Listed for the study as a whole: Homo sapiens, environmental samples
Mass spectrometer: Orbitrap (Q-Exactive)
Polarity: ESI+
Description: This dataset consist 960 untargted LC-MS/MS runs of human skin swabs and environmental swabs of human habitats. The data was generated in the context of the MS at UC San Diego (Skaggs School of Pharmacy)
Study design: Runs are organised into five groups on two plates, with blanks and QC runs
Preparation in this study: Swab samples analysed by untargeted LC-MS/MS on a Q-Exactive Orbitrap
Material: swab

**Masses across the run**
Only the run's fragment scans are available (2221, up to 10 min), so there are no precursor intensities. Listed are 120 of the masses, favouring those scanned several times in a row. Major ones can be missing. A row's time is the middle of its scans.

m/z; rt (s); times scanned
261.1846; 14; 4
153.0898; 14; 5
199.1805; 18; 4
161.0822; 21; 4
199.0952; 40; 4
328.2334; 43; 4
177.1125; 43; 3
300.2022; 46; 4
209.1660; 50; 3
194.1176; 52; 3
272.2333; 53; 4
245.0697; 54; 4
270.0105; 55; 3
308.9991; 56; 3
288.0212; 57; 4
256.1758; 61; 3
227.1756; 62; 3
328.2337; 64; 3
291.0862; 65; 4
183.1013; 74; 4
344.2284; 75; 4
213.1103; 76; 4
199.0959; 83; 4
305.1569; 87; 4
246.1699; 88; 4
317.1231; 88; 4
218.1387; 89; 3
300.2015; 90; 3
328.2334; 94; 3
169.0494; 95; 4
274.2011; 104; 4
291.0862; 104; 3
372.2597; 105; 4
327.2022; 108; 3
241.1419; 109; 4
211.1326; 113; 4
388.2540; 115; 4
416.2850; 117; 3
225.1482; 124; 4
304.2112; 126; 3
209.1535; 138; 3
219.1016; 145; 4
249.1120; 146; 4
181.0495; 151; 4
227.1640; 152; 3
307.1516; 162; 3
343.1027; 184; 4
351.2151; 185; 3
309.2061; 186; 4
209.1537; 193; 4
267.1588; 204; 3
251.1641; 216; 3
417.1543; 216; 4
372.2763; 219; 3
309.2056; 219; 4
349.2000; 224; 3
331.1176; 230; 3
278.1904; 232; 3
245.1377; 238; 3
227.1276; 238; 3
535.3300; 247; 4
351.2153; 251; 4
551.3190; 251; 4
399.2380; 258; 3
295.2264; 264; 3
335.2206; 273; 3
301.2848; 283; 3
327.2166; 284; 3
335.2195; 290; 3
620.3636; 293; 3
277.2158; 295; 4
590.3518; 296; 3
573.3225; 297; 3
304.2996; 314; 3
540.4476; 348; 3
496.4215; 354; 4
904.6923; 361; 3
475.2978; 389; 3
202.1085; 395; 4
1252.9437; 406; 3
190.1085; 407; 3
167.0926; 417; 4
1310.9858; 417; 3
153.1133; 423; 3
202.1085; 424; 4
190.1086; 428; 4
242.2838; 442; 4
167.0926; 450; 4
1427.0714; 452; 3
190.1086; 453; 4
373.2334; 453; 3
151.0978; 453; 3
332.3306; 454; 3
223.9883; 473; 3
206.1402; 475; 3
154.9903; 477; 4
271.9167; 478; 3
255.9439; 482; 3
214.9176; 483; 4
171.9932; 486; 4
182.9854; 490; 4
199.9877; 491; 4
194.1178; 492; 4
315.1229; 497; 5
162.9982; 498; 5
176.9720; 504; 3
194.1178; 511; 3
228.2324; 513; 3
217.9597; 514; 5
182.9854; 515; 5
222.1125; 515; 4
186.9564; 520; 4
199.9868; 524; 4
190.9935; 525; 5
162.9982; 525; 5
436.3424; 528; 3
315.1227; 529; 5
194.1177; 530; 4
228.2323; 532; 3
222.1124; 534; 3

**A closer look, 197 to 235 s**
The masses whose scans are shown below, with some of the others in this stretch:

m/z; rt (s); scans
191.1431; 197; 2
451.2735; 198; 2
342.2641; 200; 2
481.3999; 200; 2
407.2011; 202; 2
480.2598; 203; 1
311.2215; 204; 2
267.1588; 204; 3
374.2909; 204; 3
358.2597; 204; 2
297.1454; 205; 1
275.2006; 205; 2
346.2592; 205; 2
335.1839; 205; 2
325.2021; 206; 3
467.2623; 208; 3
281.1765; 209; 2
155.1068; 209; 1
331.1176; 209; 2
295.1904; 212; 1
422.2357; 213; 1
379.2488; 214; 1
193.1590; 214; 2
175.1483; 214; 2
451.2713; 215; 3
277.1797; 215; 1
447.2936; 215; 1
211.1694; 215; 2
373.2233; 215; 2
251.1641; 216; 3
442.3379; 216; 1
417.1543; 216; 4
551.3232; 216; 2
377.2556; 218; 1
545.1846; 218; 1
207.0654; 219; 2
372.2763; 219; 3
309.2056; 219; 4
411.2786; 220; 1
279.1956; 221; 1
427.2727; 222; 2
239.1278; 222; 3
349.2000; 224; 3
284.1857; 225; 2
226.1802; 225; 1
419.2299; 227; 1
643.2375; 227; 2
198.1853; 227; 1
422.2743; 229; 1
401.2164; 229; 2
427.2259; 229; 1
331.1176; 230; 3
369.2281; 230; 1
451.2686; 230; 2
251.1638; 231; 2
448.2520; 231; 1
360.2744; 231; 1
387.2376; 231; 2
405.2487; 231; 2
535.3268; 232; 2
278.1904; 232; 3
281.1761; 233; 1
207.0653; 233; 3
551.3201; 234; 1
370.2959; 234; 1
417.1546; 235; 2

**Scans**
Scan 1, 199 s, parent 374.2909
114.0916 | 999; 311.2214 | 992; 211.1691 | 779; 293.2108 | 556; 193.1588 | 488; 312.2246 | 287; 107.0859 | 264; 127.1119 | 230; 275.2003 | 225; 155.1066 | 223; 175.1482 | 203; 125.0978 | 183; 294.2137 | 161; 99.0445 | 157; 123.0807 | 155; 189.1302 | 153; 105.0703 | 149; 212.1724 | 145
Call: Assigned product ions: 311.2214 C18H31O4+, 293.2108 C18H29O3+, 211.1691 C13H23O2+, 193.1588 C13H21O+. Composition C20H40NO5+; not identified further.

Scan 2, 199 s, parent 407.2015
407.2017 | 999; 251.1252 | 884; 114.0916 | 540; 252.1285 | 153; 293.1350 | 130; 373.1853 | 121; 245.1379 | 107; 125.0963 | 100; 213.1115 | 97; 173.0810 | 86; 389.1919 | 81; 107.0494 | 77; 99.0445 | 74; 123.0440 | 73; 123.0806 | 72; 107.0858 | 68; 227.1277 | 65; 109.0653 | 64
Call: Low-mass fragments fit 114.0916 C6H12NO+, 109.0653 C7H9O+, 107.0858 C8H11+, 107.0494 C7H7O+, 99.0445 C5H7O2+. Tentative formulas, best first: C17H31N2O9+, score 0.46. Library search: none.

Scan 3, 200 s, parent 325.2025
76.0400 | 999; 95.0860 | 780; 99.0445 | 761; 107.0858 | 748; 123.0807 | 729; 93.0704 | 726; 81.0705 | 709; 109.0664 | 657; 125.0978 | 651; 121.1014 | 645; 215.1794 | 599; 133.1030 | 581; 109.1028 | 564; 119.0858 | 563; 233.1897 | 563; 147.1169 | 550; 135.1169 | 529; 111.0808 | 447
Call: Likely formula C18H28O5 ([M+H]+, ion C18H29O5+).
Ranked candidates for C18H28O5 [M+H]+:
- Hymeglusin, CC(=CC(=O)O)C=C(C)CC(C)CCCCC1OC(=O)C1CO 0.09
- CC12CC3OCCCC3OC1CC1OC3CCCOC3CC1O2 0.05
- none of these 0.86

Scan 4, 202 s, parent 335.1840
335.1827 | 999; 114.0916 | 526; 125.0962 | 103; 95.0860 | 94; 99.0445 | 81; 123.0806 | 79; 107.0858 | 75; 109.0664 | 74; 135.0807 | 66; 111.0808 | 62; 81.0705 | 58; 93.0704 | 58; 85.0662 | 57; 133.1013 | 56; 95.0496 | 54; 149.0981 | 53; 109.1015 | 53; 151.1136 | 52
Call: Likely formula C17H28O5 ([M+Na]+, ion C17H28NaO5+). This scan alone may not settle the call.

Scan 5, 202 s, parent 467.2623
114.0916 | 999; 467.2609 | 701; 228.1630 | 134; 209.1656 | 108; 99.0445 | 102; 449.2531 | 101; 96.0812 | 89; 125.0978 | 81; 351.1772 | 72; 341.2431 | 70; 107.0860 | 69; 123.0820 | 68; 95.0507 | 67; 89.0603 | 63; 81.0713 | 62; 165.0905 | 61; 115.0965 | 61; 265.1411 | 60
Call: Losses from the precursor: H2O to 449.2531. Best ion formula, uncertain: C23H40NaO8+. This scan alone may not settle the call. Much of the strong signal is not assigned to this ion.

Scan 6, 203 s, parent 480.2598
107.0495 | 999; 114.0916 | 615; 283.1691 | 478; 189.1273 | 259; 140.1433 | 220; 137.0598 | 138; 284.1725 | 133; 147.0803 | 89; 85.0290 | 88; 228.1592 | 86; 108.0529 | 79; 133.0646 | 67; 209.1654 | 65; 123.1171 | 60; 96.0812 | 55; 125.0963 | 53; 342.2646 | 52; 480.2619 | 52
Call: Composition C25H38NO8+; not identified further.

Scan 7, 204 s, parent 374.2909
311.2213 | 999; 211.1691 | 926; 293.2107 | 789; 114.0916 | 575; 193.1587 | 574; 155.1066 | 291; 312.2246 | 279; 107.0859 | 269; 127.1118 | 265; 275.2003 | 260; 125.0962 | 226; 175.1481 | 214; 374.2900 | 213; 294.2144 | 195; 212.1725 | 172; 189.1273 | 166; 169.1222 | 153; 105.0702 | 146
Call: Best ion formula, uncertain: C20H40NO5+. This scan alone may not settle the call.

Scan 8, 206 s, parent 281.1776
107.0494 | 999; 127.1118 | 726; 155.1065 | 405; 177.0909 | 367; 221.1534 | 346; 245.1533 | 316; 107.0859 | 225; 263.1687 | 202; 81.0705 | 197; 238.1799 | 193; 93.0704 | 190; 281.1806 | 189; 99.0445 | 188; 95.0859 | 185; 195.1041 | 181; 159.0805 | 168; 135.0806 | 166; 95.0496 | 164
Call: Losses from the precursor: H2O to 263.1687. Low-mass fragments fit 107.0859 C8H11+, 95.0859 C7H11+, 93.0704 C7H9+, 81.0705 C6H9+. Formula: undetermined. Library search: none.

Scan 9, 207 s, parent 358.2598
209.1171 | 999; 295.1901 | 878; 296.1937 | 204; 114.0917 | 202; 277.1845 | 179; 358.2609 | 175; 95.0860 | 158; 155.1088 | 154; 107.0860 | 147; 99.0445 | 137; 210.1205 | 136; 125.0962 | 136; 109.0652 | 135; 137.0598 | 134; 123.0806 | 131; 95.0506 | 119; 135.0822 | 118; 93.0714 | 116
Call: Assigned product ions: 295.1901 C17H27O4+, 95.0860 C7H11+. Best ion formula, uncertain: C19H36NO5+.

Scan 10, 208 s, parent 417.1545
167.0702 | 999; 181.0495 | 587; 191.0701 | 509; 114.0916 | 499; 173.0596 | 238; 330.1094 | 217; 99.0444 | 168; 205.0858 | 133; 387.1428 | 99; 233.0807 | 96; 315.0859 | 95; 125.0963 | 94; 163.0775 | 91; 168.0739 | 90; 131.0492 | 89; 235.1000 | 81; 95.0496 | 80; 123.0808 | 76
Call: Composition C22H25O8+; not identified further. This scan alone may not settle the call.

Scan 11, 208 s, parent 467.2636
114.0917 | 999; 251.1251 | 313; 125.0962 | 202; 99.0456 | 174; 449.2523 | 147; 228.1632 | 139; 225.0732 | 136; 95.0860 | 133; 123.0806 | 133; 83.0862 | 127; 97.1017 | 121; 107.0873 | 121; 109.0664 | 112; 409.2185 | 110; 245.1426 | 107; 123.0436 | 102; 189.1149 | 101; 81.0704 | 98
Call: Low-mass fragments fit 114.0917 C6H12NO+, 97.1017 C7H13+, 95.0860 C7H11+, 83.0862 C6H11+, 81.0704 C6H9+. Formula: undetermined. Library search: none.

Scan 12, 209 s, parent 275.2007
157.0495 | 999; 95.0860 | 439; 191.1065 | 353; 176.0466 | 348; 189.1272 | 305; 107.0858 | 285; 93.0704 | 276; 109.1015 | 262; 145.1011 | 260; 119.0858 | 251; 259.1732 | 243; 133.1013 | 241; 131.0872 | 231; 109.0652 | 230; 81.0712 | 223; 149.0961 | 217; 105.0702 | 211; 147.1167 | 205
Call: Fragment formulas: 191.1065 C12H15O2+, 189.1272 C13H17O+, 95.0860 C7H11+. Composition C18H27O2+; not identified further.

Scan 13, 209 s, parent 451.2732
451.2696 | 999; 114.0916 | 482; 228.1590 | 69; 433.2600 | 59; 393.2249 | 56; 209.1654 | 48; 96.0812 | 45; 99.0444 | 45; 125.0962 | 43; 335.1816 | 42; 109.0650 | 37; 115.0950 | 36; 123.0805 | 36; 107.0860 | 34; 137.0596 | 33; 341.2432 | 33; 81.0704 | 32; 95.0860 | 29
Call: Low-mass fragments fit 114.0916 C6H12NO+, 109.0650 C7H9O+, 107.0860 C8H11+, 99.0444 C5H7O2+, 96.0812 C6H10N+. Formula: undetermined. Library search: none.

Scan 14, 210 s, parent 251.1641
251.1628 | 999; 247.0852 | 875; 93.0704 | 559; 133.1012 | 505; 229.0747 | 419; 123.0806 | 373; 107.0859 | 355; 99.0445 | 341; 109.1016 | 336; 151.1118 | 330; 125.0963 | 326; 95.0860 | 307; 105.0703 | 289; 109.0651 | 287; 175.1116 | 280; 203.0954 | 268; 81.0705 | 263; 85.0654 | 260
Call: Low-mass fragments fit 133.1012 C10H13+, 109.1016 C8H13+, 107.0859 C8H11+, 99.0445 C5H7O2+, 93.0704 C7H9+. Formula: undetermined. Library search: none.

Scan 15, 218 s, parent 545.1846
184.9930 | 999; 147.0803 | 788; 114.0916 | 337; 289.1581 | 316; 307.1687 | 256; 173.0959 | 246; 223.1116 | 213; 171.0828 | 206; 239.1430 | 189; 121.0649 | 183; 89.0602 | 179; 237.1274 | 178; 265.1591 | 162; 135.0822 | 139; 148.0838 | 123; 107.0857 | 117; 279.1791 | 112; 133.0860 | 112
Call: Peaks explained: 307.1687 C21H23O2+, 289.1581 C21H21O+, 147.0803 C10H11O+. [M+H]+ of C28H32O9S: Prednisolone metasulfobenzoate, CC12C=CC(=O)C=C1CCC1C2C(O)CC2(C)C1CCC2(O)C(=O)COC(=O)c1cccc(S(=O)(=O)O)c1, or an isomer much like it. Class: Steroids and steroid derivatives.
Ranked candidates for C28H32O9S [M+H]+:
- Prednisolone metasulfobenzoate, CC12C=CC(=O)C=C1CCC1C2C(O)CC2(C)C1CCC2(O)C(=O)COC(=O)c1cccc(S(=O)(=O)O)c1 0.48
- CC12C=CC(=O)C=C1CCC1C2C(O)CC2(C)C1CCC2(O)C(=O)COS(=O)(=O)c1cccc(C(=O)O)c1 0.05
- none of these 0.47

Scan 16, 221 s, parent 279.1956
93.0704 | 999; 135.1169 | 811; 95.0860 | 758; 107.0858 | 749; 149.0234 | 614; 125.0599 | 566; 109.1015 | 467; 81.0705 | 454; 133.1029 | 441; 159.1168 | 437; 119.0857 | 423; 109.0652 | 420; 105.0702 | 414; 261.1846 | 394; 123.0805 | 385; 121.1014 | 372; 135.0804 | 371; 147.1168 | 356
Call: Composition C17H27O3+; not identified further.

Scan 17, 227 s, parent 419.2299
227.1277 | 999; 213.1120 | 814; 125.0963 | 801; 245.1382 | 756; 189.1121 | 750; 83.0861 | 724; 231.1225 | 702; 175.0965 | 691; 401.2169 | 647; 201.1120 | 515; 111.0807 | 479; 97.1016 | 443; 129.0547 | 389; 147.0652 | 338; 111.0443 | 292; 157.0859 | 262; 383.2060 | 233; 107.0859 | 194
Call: Low-mass fragments fit 129.0547 C6H9O3+, 111.0807 C7H11O+, 111.0443 C6H7O2+, 97.1016 C7H13+, 83.0861 C6H11+. Tentative formulas, best first: C19H36N2O6P+, score 0.10. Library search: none.

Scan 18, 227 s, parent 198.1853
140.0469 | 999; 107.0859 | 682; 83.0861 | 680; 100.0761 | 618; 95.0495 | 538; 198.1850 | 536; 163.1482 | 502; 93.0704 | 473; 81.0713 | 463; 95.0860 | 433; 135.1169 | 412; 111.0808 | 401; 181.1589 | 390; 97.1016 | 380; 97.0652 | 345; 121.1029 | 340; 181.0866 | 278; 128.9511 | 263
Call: Losses from the precursor: NH3 to 181.1589, H2O + NH3 to 163.1482. Likely formula C12H23NO ([M+H]+, ion C12H24NO+).

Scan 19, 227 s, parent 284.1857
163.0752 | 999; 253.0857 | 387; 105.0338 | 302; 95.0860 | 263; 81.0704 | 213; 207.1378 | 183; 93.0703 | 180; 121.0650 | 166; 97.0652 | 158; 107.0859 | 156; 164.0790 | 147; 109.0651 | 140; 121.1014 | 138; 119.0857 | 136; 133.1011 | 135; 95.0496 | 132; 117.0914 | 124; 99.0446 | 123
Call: Best ion formula, uncertain: C15H26NO4+.
Ranked candidates for C15H22O4 [M+NH4]+:
- 4,8-Dihydroxyeudesm-7(11)-en-12,8-olide, CC1=C2CC3C(C)(O)CCCC3(C)CC2(O)OC1=O 0.14
- none of these 0.86

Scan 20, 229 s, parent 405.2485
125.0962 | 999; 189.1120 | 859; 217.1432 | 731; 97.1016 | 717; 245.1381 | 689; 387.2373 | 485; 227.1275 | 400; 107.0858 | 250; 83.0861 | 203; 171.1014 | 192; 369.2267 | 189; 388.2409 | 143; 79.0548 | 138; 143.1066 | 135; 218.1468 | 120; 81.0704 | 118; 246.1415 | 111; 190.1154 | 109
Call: Best ion formula, uncertain: C20H37O8+.

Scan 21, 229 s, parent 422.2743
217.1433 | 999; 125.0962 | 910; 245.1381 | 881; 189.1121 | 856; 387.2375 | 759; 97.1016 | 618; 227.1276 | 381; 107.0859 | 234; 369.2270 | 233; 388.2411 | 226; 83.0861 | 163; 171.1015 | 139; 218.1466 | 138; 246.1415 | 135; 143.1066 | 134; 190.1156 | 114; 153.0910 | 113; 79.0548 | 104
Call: Losses from the precursor: H2O + NH3 to 387.2375. Best ion formula, uncertain: C20H40NO8+.

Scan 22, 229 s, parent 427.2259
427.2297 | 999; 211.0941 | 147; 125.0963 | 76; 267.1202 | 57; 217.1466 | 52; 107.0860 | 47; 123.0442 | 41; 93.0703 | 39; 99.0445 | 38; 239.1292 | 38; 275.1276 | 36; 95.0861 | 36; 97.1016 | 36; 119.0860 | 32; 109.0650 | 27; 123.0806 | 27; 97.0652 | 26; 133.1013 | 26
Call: Low-mass fragments fit 123.0442 C7H7O2+, 107.0860 C8H11+, 99.0445 C5H7O2+, 95.0861 C7H11+, 93.0703 C7H9+. Formula: undetermined. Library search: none.

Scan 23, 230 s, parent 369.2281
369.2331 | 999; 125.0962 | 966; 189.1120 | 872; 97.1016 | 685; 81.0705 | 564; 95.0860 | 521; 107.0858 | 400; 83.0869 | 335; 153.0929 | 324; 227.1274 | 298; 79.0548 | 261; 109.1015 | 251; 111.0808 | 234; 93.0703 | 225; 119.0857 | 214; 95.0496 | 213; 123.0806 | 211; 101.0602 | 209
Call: Low-mass fragments fit 107.0858 C8H11+, 97.1016 C7H13+, 95.0860 C7H11+, 81.0705 C6H9+, 79.0548 C6H7+. Tentative formulas, best first: C20H33O6+, score 0.48. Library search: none. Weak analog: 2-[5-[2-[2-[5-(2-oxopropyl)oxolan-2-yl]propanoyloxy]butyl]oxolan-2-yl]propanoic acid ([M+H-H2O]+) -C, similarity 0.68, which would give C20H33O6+.

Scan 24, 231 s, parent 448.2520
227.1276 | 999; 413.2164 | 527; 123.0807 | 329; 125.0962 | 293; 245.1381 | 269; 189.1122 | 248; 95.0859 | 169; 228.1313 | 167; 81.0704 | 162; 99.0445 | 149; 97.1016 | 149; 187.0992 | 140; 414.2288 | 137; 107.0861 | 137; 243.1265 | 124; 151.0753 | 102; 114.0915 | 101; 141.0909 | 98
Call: Losses from the precursor: H2O + NH3 to 413.2164. Best ion formula, uncertain: C21H38NO9+.

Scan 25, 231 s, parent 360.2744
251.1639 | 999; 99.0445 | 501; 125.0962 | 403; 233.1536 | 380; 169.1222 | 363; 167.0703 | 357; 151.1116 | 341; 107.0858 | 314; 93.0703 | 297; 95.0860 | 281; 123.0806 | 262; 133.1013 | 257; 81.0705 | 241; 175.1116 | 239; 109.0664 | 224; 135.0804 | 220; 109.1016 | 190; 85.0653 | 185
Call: Best ion formula, uncertain: C19H38NO5+. This ion alone may not settle the call.

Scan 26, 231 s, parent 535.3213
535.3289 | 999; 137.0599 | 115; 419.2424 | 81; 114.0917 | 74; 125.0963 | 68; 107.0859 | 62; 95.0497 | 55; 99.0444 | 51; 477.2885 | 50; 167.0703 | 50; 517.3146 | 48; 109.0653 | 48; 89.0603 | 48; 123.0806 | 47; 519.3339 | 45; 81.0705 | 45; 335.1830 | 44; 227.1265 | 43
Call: Low-mass fragments fit 114.0917 C6H12NO+, 109.0653 C7H9O+, 107.0859 C8H11+, 99.0444 C5H7O2+, 95.0497 C6H7O+. Tentative formulas, best first: C25H47N2O10+, score 0.39. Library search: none.

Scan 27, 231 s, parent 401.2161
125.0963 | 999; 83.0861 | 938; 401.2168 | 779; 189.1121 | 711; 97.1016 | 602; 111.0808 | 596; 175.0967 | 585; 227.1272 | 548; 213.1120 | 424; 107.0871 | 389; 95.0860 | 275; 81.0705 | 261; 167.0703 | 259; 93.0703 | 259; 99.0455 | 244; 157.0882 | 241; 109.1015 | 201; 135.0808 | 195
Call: Tentatively (AA-BD)2 cylic, O=C1CCCCC(=O)OCCCCOC(=O)CCCCC(=O)OCCCCO1 or a related isomer (C20H32O8, [M+H]+). This scan alone may not settle the call.
Ranked candidates:
- (AA-BD)2 cylic, O=C1CCCCC(=O)OCCCCOC(=O)CCCCC(=O)OCCCCO1 as [M+H]+ 0.40
- (AA-BD)2 linear, O=C(O)CCCCC(=O)OCCCCOC(=O)CCCCC(=O)OCCCCO as [M+H-H2O]+ 0.03
- none of these 0.57

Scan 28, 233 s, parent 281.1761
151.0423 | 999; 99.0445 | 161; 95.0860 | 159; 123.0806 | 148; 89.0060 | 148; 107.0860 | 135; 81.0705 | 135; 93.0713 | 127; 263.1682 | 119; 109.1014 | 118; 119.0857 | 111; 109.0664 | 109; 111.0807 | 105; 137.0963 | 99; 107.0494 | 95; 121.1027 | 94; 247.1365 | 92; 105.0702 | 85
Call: Best ion formula, uncertain: C16H25O4+. This scan alone may not settle the call.

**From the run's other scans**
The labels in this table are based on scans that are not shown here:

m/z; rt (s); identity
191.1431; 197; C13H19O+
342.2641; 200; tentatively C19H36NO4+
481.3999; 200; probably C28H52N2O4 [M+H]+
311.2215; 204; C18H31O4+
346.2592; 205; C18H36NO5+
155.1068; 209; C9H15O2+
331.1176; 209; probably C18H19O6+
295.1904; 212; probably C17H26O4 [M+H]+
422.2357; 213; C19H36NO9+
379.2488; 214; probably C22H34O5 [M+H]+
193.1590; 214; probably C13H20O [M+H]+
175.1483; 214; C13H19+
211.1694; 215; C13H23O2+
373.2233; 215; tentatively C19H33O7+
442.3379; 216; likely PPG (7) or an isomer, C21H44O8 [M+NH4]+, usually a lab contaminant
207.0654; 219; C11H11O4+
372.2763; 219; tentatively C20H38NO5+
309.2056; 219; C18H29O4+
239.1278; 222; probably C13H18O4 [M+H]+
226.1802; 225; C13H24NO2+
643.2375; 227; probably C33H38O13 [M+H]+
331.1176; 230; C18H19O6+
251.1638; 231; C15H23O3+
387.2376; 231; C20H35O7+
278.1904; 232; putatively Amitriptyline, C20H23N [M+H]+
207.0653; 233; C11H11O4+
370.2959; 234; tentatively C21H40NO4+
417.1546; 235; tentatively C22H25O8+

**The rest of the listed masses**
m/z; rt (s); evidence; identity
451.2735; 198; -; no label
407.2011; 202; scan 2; no label
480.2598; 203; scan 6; C25H38NO8+
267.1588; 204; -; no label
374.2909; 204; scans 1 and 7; C20H40NO5+
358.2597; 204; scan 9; tentatively C19H36NO5+
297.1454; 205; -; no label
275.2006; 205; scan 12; C18H27O2+
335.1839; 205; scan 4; probably C17H28O5 [M+Na]+
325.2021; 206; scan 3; probably C18H28O5 [M+H]+
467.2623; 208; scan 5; tentatively C23H40NaO8+ (the spectrum may be mixed)
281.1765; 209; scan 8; no label
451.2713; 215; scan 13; no label
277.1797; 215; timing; probably [M+H-H2O]+ of the molecule that gives 295.1904 (C17H26O4)
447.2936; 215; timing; probably [M+Na]+ of the molecule that gives 442.3379 (likely PPG (7) or an isomer), usually a lab contaminant
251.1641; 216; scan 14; no label
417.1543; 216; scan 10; probably C22H25O8+
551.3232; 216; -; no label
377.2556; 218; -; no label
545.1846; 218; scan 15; Prednisolone metasulfobenzoate or an isomer, C28H32O9S [M+H]+
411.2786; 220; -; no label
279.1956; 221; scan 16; C17H27O3+
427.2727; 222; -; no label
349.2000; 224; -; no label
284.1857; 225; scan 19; tentatively C15H26NO4+
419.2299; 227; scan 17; no label
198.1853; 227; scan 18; probably C12H23NO [M+H]+
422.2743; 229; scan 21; tentatively C20H40NO8+
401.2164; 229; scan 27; tentatively (AA-BD)2 cylic or an isomer, C20H32O8 [M+H]+, usually a lab contaminant
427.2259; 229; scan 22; no label
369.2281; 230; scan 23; no label
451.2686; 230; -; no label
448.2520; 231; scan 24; tentatively C21H38NO9+
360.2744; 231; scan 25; tentatively C19H38NO5+
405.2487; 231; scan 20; tentatively C20H37O8+
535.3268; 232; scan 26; no label
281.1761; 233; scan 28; tentatively C16H25O4+
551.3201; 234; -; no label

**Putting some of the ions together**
- At 212 s, 2 masses probably come from one molecule, C17H26O4: 295.1904 [M+H]+ and 277.1797 [M+H-H2O]+.
- At 216 s, 2 masses probably come from one molecule, likely PPG (7) or an isomer (C21H44O8), usually a lab contaminant: 442.3379 [M+NH4]+ and 447.2936 [M+Na]+.